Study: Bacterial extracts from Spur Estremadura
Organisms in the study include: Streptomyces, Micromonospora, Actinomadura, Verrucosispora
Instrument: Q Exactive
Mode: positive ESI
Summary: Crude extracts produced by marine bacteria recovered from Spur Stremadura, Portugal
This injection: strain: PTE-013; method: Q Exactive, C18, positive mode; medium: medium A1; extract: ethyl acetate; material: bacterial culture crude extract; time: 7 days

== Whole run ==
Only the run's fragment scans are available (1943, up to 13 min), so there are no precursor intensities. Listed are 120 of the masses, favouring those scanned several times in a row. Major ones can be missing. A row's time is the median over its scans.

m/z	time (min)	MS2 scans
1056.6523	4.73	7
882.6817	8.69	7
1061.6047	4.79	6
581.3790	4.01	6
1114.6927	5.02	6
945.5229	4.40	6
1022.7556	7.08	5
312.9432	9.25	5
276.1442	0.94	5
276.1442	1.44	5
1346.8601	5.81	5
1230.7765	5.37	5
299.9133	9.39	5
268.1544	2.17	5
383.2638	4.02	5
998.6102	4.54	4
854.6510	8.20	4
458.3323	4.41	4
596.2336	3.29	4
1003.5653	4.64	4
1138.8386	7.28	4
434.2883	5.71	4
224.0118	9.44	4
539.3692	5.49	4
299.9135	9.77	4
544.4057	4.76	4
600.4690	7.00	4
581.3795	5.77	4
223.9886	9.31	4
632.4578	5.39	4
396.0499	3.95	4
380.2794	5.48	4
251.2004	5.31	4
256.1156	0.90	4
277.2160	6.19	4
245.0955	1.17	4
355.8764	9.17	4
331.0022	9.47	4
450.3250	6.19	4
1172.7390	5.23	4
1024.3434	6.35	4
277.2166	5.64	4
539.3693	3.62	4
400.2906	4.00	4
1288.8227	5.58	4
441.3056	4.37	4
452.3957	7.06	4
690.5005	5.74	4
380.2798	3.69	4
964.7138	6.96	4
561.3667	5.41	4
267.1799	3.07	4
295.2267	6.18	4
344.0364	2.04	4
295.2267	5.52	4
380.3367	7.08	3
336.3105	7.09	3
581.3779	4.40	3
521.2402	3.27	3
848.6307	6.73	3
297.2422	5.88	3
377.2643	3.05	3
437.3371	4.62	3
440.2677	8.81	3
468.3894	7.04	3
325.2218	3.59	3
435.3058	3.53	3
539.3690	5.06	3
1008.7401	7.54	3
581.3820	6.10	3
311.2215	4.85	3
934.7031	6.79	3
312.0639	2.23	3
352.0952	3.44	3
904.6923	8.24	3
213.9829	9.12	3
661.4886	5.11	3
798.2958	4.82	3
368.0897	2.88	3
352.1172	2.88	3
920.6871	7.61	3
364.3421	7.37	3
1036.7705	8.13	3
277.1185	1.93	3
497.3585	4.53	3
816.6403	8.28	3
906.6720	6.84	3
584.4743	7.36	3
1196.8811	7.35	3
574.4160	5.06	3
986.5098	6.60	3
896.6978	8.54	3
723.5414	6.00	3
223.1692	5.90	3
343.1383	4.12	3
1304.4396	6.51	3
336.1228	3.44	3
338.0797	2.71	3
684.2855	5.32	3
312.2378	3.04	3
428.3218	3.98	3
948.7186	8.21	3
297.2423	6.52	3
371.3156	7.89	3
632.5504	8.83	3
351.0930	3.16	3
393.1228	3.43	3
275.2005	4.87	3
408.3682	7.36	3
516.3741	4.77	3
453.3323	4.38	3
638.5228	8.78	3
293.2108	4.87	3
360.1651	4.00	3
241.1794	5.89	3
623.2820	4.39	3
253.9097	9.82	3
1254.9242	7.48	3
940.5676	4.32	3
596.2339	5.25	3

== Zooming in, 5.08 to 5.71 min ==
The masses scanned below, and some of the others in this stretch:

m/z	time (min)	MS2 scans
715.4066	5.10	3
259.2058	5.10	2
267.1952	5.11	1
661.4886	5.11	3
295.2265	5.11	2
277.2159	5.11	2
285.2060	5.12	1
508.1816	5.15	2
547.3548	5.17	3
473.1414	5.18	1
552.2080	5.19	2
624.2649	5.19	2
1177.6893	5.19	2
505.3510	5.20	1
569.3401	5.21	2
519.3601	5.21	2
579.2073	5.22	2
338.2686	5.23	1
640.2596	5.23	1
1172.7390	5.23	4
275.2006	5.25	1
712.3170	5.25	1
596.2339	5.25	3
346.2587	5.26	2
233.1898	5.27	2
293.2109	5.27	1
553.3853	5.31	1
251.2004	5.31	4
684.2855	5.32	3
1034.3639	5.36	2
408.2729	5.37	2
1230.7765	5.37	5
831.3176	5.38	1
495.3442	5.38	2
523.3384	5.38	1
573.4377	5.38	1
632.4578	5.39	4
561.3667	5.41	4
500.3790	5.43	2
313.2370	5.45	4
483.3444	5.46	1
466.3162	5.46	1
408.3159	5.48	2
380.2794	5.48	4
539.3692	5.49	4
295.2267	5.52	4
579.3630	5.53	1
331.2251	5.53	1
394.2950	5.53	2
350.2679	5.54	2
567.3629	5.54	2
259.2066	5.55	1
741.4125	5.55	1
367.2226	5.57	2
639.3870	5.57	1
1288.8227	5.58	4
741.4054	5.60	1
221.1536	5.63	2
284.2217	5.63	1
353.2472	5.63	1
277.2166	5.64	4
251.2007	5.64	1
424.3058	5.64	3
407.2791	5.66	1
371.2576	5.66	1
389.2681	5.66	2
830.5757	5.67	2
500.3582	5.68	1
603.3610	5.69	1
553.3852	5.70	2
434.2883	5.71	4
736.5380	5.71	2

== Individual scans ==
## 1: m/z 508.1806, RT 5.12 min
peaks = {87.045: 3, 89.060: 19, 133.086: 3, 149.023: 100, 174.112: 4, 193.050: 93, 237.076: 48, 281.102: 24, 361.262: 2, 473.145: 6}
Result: Likely formula C24H26O11 ([M+NH4]+, ion C24H30NO11+).
Peak formulas, by exact mass: 89.060 C4H9O2+; 149.023 C8H5O3+; 174.112 C8H16NO3+; 193.050 C10H9O4+; 237.076 C12H13O5+; 281.102 C14H17O6+; 473.145 C24H25O10+

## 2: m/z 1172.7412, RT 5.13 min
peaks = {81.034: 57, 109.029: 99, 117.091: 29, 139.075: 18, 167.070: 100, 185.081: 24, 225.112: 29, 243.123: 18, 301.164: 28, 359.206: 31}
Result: By mass alone: 117.091 C6H13O2+, 109.029 C6H5O2+, 81.034 C5H5O+.

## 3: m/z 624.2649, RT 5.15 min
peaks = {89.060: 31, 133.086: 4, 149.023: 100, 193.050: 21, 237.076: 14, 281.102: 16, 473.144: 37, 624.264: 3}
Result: Likely formula C30H38O13 ([M+NH4]+, ion C30H42NO13+).
Peak formulas, by exact mass: 89.060 C4H9O2+; 133.086 C6H13O3+; 149.023 C8H5O3+; 193.050 C10H9O4+; 237.076 C12H13O5+; 281.102 C14H17O6+; 624.264 precursor

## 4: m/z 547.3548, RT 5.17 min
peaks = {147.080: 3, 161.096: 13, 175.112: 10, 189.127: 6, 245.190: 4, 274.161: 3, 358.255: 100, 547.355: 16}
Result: Formula candidates: C31H51N2O4S+, score 0.11.

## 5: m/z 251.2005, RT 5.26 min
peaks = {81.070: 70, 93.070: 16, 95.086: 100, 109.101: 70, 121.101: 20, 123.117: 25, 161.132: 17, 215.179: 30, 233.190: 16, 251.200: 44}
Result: Composition C16H27O2+; not identified further.
Peak formulas, by exact mass: 81.070 C6H9+; 93.070 C7H9+; 95.086 C7H11+; 109.101 C8H13+; 121.101 C9H13+; 123.117 C9H15+; 161.132 C12H17+; 215.179 C16H23+; 233.190 C16H25O+; 251.200 precursor

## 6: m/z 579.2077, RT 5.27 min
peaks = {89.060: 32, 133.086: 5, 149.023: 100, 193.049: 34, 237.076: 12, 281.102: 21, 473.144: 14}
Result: Likely formula C28H34O13 ([M+H]+, ion C28H35O13+).
Ranked candidates for C28H34O13 [M+H]+: O=C(OCCOCCO)c1ccccc1C(=O)OCCOCCOC(=O)c1ccccc1C(=O)OCCOCCO (0.25); something else (0.75)
Peak formulas, by exact mass: 89.060 C4H9O2+; 133.086 C6H13O3+; 149.023 C8H5O3+; 193.049 C10H9O4+; 237.076 C12H13O5+; 281.102 C14H17O6+; 473.144 C24H25O10+

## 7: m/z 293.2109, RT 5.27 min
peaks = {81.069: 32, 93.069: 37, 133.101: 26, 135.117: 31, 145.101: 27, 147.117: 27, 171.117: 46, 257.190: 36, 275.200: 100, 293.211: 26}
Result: Composition C18H29O3+; not identified further.
Peak formulas, by exact mass: 81.069 C6H9+; 133.101 C10H13+; 135.117 C10H15+; 145.101 C11H13+; 147.117 C11H15+; 257.190 C18H25O+; 275.200 C18H27O2+; 293.211 precursor

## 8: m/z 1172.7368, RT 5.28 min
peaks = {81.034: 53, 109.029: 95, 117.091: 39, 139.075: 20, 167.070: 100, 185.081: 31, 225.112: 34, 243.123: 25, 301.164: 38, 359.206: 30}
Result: By mass alone: 117.091 C6H13O2+, 109.029 C6H5O2+, 81.034 C5H5O+.

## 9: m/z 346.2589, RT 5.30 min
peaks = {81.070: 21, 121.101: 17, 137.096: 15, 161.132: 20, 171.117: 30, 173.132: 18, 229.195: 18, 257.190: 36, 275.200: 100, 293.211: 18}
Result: Likely formula C18H32O5 ([M+NH4]+, ion C18H36NO5+).
Peak formulas, by exact mass: 81.070 C6H9+; 121.101 C9H13+; 137.096 C9H13O+; 161.132 C12H17+; 171.117 C13H15+; 173.132 C13H17+; 229.195 C17H25+; 257.190 C18H25O+; 275.200 C18H27O2+; 293.211 C18H29O3+

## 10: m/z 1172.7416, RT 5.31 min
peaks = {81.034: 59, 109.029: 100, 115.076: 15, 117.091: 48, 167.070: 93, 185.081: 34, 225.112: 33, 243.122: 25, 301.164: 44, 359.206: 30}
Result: By mass alone: 117.091 C6H13O2+, 115.076 C6H11O2+, 109.029 C6H5O2+, 81.034 C5H5O+.

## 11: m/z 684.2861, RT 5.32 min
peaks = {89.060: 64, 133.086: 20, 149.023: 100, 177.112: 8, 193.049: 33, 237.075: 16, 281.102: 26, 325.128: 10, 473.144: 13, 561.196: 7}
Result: Likely formula C32H42O15 ([M+NH4]+, ion C32H46NO15+).
Ranked candidates for C32H42O15 [M+NH4]+: O=C(OCCOCCO)c1ccccc1C(=O)OCCOCCOC(=O)c1ccccc1C(=O)OCCOCCOCCOCCO (in silico) (0.16); something else (0.84)
Peak formulas, by exact mass: 89.060 C4H9O2+; 133.086 C6H13O3+; 149.023 C8H5O3+; 177.112 C8H17O4+; 193.049 C10H9O4+; 237.075 C12H13O5+; 281.102 C14H17O6+; 325.128 C16H21O7+

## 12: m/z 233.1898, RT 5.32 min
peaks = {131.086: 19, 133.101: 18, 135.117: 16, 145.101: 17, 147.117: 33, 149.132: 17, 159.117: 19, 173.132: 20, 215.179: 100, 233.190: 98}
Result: Composition C16H25O+; not identified further.
Peak formulas, by exact mass: 131.086 C10H11+; 133.101 C10H13+; 135.117 C10H15+; 145.101 C11H13+; 147.117 C11H15+; 149.132 C11H17+; 159.117 C12H15+; 173.132 C13H17+; 215.179 C16H23+; 233.190 precursor

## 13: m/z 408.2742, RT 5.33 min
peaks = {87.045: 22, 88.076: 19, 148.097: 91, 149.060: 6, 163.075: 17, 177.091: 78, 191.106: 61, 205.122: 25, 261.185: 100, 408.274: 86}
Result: Ion formula probably C23H38NO5+.
Peak formulas, by exact mass: 87.045 C4H7O2+; 88.076 C4H10NO+; 148.097 C6H14NO3+; 149.060 C9H9O2+; 163.075 C10H11O2+; 177.091 C11H13O2+; 191.106 C12H15O2+; 205.122 C13H17O2+; 261.185 C17H25O2+; 408.274 precursor

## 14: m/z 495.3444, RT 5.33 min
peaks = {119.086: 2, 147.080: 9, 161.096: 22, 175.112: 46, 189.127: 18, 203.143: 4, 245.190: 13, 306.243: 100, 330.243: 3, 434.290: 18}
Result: Formula candidates: C27H47N2O6+, score 0.13.

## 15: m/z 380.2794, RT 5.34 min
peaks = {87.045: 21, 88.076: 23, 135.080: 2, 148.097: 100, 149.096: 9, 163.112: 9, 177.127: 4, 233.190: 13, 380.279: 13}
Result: Ion formula probably C22H38NO4+.
Peak formulas, by exact mass: 87.045 C4H7O2+; 88.076 C4H10NO+; 148.097 C6H14NO3+; 149.096 C10H13O+; 163.112 C11H15O+; 233.190 C16H25O+; 380.279 precursor

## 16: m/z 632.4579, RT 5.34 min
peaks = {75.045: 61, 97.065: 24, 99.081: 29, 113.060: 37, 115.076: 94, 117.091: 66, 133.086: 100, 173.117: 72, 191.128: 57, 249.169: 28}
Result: [M+NH4]+ of C30H62O12; a weak lead is CC(O)COC(C)COC(C)COC(COCC(C)OCC(C)OC(C)CO)COCC(C)OCC(C)OC(C)CO or something close to it.
Peak formulas, by exact mass: 75.045 C3H7O2+; 97.065 C6H9O+; 99.081 C6H11O+; 113.060 C6H9O2+; 115.076 C6H11O2+; 117.091 C6H13O2+; 133.086 C6H13O3+; 173.117 C9H17O3+; 191.128 C9H19O4+; 249.169 C12H25O5+

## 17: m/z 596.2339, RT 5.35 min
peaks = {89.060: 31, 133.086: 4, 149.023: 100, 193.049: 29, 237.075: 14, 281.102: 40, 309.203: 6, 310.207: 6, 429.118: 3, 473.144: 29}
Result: Elutes with scan 6, and together they fit one molecule, C28H34O13, as [M+H]+ there and [M+NH4]+ here. The ion is then C28H38NO13+.
Ranked candidates for C28H34O13 [M+NH4]+: O=C(OCCOCCO)c1ccccc1C(=O)OCCOCCOC(=O)c1ccccc1C(=O)OCCOCCO (0.14); something else (0.86)
Peak formulas, by exact mass: 89.060 C4H9O2+; 149.023 C8H5O3+; 193.049 C10H9O4+; 237.075 C12H13O5+; 281.102 C14H17O6+

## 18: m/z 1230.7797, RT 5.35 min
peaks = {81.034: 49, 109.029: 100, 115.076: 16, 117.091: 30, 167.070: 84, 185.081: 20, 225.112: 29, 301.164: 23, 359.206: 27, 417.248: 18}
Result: By mass alone: 117.091 C6H13O2+, 115.076 C6H11O2+, 109.029 C6H5O2+, 81.034 C5H5O+.

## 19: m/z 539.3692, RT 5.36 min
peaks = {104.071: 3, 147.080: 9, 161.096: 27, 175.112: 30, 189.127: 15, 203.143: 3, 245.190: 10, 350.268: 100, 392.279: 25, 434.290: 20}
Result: Formula candidates: C29H51N2O7+, score 0.75. If C29H51N2O7+: fragment formulas: 434.290 C25H40NO5+, 392.279 C23H38NO4+, 350.268 C21H36NO3+, 245.190 C17H25O+, 189.127 C13H17O+, 175.112 C12H15O+, 161.096 C11H13O+, 147.080 C10H11O+.

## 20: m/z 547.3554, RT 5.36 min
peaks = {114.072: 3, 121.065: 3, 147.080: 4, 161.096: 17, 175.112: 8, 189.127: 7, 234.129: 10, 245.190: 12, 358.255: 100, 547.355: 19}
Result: Formula candidates: C31H51N2O4S+, score 0.37.

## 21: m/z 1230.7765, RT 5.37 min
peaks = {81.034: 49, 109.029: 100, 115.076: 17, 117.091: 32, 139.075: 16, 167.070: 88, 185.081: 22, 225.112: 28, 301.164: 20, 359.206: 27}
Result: By mass alone: 117.091 C6H13O2+, 115.076 C6H11O2+, 109.029 C6H5O2+, 81.034 C5H5O+.

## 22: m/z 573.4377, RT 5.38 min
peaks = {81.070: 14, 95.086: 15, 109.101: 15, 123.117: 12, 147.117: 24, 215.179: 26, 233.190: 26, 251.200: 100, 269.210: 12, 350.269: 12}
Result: By mass alone: 147.117 C11H15+, 123.117 C9H15+, 109.101 C8H13+, 95.086 C7H11+, 81.070 C6H9+. Formula candidates: C32H61O8+, score 0.17; C33H57N4O4+, score 0.13.

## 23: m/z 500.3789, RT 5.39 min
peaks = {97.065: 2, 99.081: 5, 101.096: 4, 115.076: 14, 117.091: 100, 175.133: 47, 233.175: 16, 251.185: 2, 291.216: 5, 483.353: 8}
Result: [M+NH4]+ of C24H50O9, probably PPG (8), CC(O)COC(C)COC(C)COC(C)COC(C)COC(C)COC(C)COC(C)CO.
Ranked candidates for C24H50O9 [M+NH4]+: PPG (8), CC(O)COC(C)COC(C)COC(C)COC(C)COC(C)COC(C)COC(C)CO (0.77); OCCCOCCCOCCCOCCCOCCCOCCCOCCCOCCCO (0.05); CC(O)COC(C)COC(C)COC(C)COCC(C)OCC(C)OCC(C)OCC(C)O (0.04); something else (0.14)
Peak formulas, by exact mass: 99.081 C6H11O+; 115.076 C6H11O2+; 117.091 C6H13O2+; 175.133 C9H19O3+; 233.175 C12H25O4+; 483.353 C24H51O9+

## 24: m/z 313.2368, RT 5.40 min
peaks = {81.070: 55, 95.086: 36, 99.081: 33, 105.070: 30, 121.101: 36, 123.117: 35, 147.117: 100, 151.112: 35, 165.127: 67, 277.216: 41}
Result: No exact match. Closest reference: FA 18:2;O3 ([M+H-H2O]+ 311.2217), shifted by +2.0157 (+H2). That gives C18H33O4+. Most simply two more hydrogens (a reduced form), position undetermined. The scaffold is a hypothesis.
Peak formulas, by exact mass: 81.070 C6H9+; 95.086 C7H11+; 99.081 C6H11O+; 105.070 C8H9+; 121.101 C9H13+; 123.117 C9H15+; 147.117 C11H15+; 151.112 C10H15O+; 165.127 C11H17O+; 277.216 C18H29O2+

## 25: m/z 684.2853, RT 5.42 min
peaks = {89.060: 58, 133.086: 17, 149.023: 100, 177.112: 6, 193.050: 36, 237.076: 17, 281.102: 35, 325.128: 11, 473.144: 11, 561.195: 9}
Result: Likely formula C32H42O15 ([M+NH4]+, ion C32H46NO15+). Likely class: Benzene and substituted derivatives.
Ranked candidates for C32H42O15 [M+NH4]+: O=C(OCCOCCO)c1ccccc1C(=O)OCCOCCOC(=O)c1ccccc1C(=O)OCCOCCOCCOCCO (in silico) (0.16); something else (0.84)
Peak formulas, by exact mass: 89.060 C4H9O2+; 133.086 C6H13O3+; 149.023 C8H5O3+; 177.112 C8H17O4+; 193.050 C10H9O4+; 237.076 C12H13O5+; 281.102 C14H17O6+; 325.128 C16H21O7+

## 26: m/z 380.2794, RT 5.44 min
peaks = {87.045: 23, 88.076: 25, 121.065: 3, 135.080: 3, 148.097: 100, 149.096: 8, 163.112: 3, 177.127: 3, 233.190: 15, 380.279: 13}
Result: Ion formula probably C22H38NO4+.
Peak formulas, by exact mass: 87.045 C4H7O2+; 88.076 C4H10NO+; 148.097 C6H14NO3+; 149.096 C10H13O+; 233.190 C16H25O+; 380.279 precursor

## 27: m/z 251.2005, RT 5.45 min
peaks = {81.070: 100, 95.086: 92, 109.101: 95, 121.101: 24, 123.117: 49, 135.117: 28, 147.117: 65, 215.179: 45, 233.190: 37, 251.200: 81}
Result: Composition C16H27O2+; not identified further.
Peak formulas, by exact mass: 81.070 C6H9+; 95.086 C7H11+; 109.101 C8H13+; 121.101 C9H13+; 123.117 C9H15+; 135.117 C10H15+; 147.117 C11H15+; 215.179 C16H23+; 233.190 C16H25O+; 251.200 precursor

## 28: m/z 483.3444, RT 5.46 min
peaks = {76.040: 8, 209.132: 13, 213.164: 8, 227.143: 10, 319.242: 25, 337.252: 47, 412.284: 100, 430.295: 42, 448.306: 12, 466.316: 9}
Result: C26H43NO6, [M+NH4]+: glycocholic acid or an isomer (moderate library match). CC(CCC(=O)NCC(=O)O)C1CCC2C3C(O)CC4CC(O)CCC4(C)C3CC(O)C12C.
Peak formulas, by exact mass: 76.040 C2H6NO2+; 209.132 C16H17+; 213.164 C16H21+; 227.143 C16H19O+; 319.242 C24H31+; 337.252 C24H33O+; 412.284 C26H38NO3+; 430.295 C26H40NO4+

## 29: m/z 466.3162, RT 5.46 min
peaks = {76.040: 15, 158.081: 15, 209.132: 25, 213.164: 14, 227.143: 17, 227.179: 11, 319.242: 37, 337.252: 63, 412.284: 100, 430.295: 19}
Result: Appears at about the same time as scan 28, and the two masses fit one molecule, C26H43NO6, as [M+NH4]+ there and [M+H]+ here. Neutral formula C26H43NO6 ([M+H]+); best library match glycocholic acid, SMILES CC(CCC(=O)NCC(=O)O)C1CCC2C3C(O)CC4CC(O)CCC4(C)C3CC(O)C12C.
Peak formulas, by exact mass: 76.040 C2H6NO2+; 158.081 C7H12NO3+; 209.132 C16H17+; 213.164 C16H21+; 227.143 C16H19O+; 227.179 C17H23+; 319.242 C24H31+; 337.252 C24H33O+; 412.284 C26H38NO3+; 430.295 C26H40NO4+

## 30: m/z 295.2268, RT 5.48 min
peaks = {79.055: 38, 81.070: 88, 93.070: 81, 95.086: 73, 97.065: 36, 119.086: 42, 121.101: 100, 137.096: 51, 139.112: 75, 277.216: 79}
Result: Composition C18H31O3+; not identified further.
Peak formulas, by exact mass: 79.055 C6H7+; 81.070 C6H9+; 93.070 C7H9+; 95.086 C7H11+; 97.065 C6H9O+; 119.086 C9H11+; 121.101 C9H13+; 137.096 C9H13O+; 139.112 C9H15O+; 277.216 C18H29O2+

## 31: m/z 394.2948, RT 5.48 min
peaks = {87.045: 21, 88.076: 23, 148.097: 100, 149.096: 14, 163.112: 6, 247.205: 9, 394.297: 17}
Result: Ion formula probably C23H40NO4+.
Peak formulas, by exact mass: 87.045 C4H7O2+; 88.076 C4H10NO+; 148.097 C6H14NO3+; 149.096 C10H13O+; 163.112 C11H15O+; 247.205 C17H27O+; 394.297 precursor

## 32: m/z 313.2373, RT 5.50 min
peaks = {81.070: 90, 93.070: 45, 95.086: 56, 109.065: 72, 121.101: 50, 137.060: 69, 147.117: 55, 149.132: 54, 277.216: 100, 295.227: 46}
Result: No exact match. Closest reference: FA 18:2;O3 ([M+H-H2O]+ 311.2217), shifted by +2.0157 (+H2). That gives C18H33O4+. The link is tentative.
Peak formulas, by exact mass: 81.070 C6H9+; 93.070 C7H9+; 95.086 C7H11+; 109.065 C7H9O+; 121.101 C9H13+; 147.117 C11H15+; 149.132 C11H17+; 277.216 C18H29O2+; 295.227 C18H31O3+

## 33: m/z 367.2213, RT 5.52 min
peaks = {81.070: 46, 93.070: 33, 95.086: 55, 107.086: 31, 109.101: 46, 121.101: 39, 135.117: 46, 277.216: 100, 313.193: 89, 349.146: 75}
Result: By mass alone: 135.117 C10H15+, 121.101 C9H13+, 109.101 C8H13+, 107.086 C8H11+, 95.086 C7H11+, 93.070 C7H9+, 81.070 C6H9+.

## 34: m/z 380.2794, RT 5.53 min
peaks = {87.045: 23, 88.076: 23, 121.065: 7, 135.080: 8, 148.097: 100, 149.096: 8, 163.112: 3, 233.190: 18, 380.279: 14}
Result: Ion formula probably C22H38NO4+.
Peak formulas, by exact mass: 87.045 C4H7O2+; 88.076 C4H10NO+; 121.065 C8H9O+; 135.080 C9H11O+; 148.097 C6H14NO3+; 149.096 C10H13O+; 233.190 C16H25O+; 380.279 precursor

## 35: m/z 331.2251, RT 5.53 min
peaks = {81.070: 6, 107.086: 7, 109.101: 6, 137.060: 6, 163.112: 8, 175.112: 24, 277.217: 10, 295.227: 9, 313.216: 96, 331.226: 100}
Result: C21H31O3+ fits the precursor's mass; [M+H]+ of C21H30O3. Structure not assigned.
Peak formulas, by exact mass: 81.070 C6H9+; 107.086 C8H11+; 109.101 C8H13+; 137.060 C8H9O2+; 163.112 C11H15O+; 175.112 C12H15O+; 277.217 C18H29O2+; 313.216 C21H29O2+; 331.226 precursor

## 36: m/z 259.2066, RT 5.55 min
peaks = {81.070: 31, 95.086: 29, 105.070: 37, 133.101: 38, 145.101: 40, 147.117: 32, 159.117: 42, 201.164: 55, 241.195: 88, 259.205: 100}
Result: Composition C18H27O+; not identified further.
Peak formulas, by exact mass: 81.070 C6H9+; 95.086 C7H11+; 105.070 C8H9+; 133.101 C10H13+; 145.101 C11H13+; 147.117 C11H15+; 159.117 C12H15+; 201.164 C15H21+; 241.195 C18H25+; 259.205 precursor

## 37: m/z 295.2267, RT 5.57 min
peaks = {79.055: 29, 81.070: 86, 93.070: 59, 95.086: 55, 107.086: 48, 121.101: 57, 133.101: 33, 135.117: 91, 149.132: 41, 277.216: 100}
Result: Composition C18H31O3+; not identified further.
Peak formulas, by exact mass: 79.055 C6H7+; 81.070 C6H9+; 93.070 C7H9+; 95.086 C7H11+; 107.086 C8H11+; 121.101 C9H13+; 133.101 C10H13+; 135.117 C10H15+; 149.132 C11H17+; 277.216 C18H29O2+

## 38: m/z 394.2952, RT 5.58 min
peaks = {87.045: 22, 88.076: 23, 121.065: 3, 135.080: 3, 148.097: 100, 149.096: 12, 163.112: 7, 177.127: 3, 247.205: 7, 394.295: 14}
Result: Ion formula probably C23H40NO4+.
Peak formulas, by exact mass: 87.045 C4H7O2+; 88.076 C4H10NO+; 148.097 C6H14NO3+; 149.096 C10H13O+; 163.112 C11H15O+; 247.205 C17H27O+; 394.295 precursor

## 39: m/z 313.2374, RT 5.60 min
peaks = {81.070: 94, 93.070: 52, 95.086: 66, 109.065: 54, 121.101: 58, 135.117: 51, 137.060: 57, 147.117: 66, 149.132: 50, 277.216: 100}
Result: Composition C18H33O4+; not identified further.
Peak formulas, by exact mass: 81.070 C6H9+; 93.070 C7H9+; 95.086 C7H11+; 109.065 C7H9O+; 121.101 C9H13+; 135.117 C10H15+; 137.060 C8H9O2+; 147.117 C11H15+; 149.132 C11H17+; 277.216 C18H29O2+

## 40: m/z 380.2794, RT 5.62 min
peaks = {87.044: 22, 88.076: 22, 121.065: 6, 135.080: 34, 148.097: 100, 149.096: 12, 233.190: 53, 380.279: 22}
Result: Ion formula probably C22H38NO4+.
Peak formulas, by exact mass: 87.044 C4H7O2+; 88.076 C4H10NO+; 121.065 C8H9O+; 135.080 C9H11O+; 148.097 C6H14NO3+; 149.096 C10H13O+; 233.190 C16H25O+; 380.279 precursor

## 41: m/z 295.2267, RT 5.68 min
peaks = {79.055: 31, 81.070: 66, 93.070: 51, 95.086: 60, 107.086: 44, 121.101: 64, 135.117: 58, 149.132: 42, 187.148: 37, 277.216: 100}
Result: Composition C18H31O3+; not identified further.
Peak formulas, by exact mass: 79.055 C6H7+; 81.070 C6H9+; 93.070 C7H9+; 95.086 C7H11+; 107.086 C8H11+; 121.101 C9H13+; 135.117 C10H15+; 149.132 C11H17+; 277.216 C18H29O2+

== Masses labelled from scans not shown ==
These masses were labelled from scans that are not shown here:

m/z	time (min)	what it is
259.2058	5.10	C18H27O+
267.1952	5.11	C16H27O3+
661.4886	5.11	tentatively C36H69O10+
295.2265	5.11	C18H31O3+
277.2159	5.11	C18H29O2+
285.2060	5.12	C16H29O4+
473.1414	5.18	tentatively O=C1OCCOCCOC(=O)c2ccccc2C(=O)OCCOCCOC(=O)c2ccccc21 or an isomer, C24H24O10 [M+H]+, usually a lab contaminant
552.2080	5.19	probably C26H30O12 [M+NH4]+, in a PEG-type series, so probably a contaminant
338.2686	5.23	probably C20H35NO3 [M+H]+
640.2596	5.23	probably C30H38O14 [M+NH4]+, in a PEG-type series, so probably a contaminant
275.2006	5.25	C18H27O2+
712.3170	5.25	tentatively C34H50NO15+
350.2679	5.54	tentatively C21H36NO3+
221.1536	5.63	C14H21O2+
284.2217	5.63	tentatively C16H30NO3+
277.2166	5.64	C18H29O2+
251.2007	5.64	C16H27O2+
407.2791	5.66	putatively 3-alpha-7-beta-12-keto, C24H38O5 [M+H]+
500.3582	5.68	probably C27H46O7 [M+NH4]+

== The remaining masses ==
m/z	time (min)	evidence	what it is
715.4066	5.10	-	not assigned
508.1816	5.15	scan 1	probably C24H26O11 [M+NH4]+, in a PEG-type series, so probably a contaminant
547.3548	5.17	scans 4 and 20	not assigned
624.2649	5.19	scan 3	probably C30H38O13 [M+NH4]+
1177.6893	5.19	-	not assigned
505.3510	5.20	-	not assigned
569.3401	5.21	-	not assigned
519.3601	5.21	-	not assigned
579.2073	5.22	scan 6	probably C28H34O13 [M+H]+
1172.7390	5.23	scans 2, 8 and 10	not assigned
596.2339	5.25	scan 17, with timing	probably [M+NH4]+ of the molecule that gives 579.2073 (C28H34O13)
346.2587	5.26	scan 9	probably C18H32O5 [M+NH4]+
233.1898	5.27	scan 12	C16H25O+
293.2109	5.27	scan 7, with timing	probably [M+H-2H2O]+ of the molecule that gives 346.2587 (C18H32O5)
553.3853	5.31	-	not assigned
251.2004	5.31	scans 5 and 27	C16H27O2+
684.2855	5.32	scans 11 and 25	probably C32H42O15 [M+NH4]+, in a PEG-type series, so probably a contaminant
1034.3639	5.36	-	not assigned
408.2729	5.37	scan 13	tentatively C23H38NO5+
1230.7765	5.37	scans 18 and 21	not assigned
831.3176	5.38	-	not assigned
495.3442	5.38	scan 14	not assigned
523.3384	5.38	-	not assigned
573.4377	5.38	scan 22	not assigned
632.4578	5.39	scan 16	tentatively CC(O)COC(C)COC(C)COC(COCC(C)OCC(C)OC(C)CO)COCC(C)OCC(C)OC(C)CO or an isomer, C30H62O12 [M+NH4]+, usually a lab contaminant
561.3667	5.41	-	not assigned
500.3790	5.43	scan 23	likely PPG (8), C24H50O9 [M+NH4]+, usually a lab contaminant
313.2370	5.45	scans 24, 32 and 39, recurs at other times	C18H33O4+ (perhaps background, or a peak's tail)
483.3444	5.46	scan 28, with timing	probably [M+NH4]+ of the molecule that gives 466.3162 (putatively glycocholic acid)
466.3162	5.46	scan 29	putatively glycocholic acid, C26H43NO6 [M+H]+
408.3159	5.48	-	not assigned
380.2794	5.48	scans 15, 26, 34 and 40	tentatively C22H38NO4+
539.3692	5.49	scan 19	not assigned
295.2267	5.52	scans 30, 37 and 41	C18H31O3+
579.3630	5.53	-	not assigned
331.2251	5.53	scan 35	probably C21H30O3 [M+H]+
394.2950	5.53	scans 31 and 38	tentatively C23H40NO4+
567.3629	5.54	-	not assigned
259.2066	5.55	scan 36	C18H27O+
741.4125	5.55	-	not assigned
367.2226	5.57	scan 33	not assigned
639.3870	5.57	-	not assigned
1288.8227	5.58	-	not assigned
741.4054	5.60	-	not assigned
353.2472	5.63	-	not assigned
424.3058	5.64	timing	probably [M+NH4]+ of the molecule that gives 407.2791 (putatively 3-alpha-7-beta-12-keto)
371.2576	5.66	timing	probably [M+H-2H2O]+ of the molecule that gives 407.2791 (putatively 3-alpha-7-beta-12-keto)
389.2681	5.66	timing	probably [M+H-H2O]+ of the molecule that gives 407.2791 (putatively 3-alpha-7-beta-12-keto)
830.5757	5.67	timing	probably [2M+NH4]+ of the molecule that gives 407.2791 (putatively 3-alpha-7-beta-12-keto)
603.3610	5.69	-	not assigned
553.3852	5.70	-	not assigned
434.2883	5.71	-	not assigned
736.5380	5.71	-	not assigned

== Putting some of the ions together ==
- At 5.22 min, 2 masses probably come from one molecule, C28H34O13: 579.2073 [M+H]+ and 596.2339 [M+NH4]+.
- At 5.26 min, 2 masses probably come from one molecule, C18H32O5: 346.2587 [M+NH4]+ and 293.2109 [M+H-2H2O]+.
- At 5.46 min, 2 masses probably come from one molecule, putatively glycocholic acid (C26H43NO6): 466.3162 [M+H]+ and 483.3444 [M+NH4]+.
- At 5.66 min, 5 masses probably come from one molecule, putatively 3-alpha-7-beta-12-keto (C24H38O5): 407.2791 [M+H]+, 424.3058 [M+NH4]+, 389.2681 [M+H-H2O]+, 371.2576 [M+H-2H2O]+ and 830.5757 [2M+NH4]+.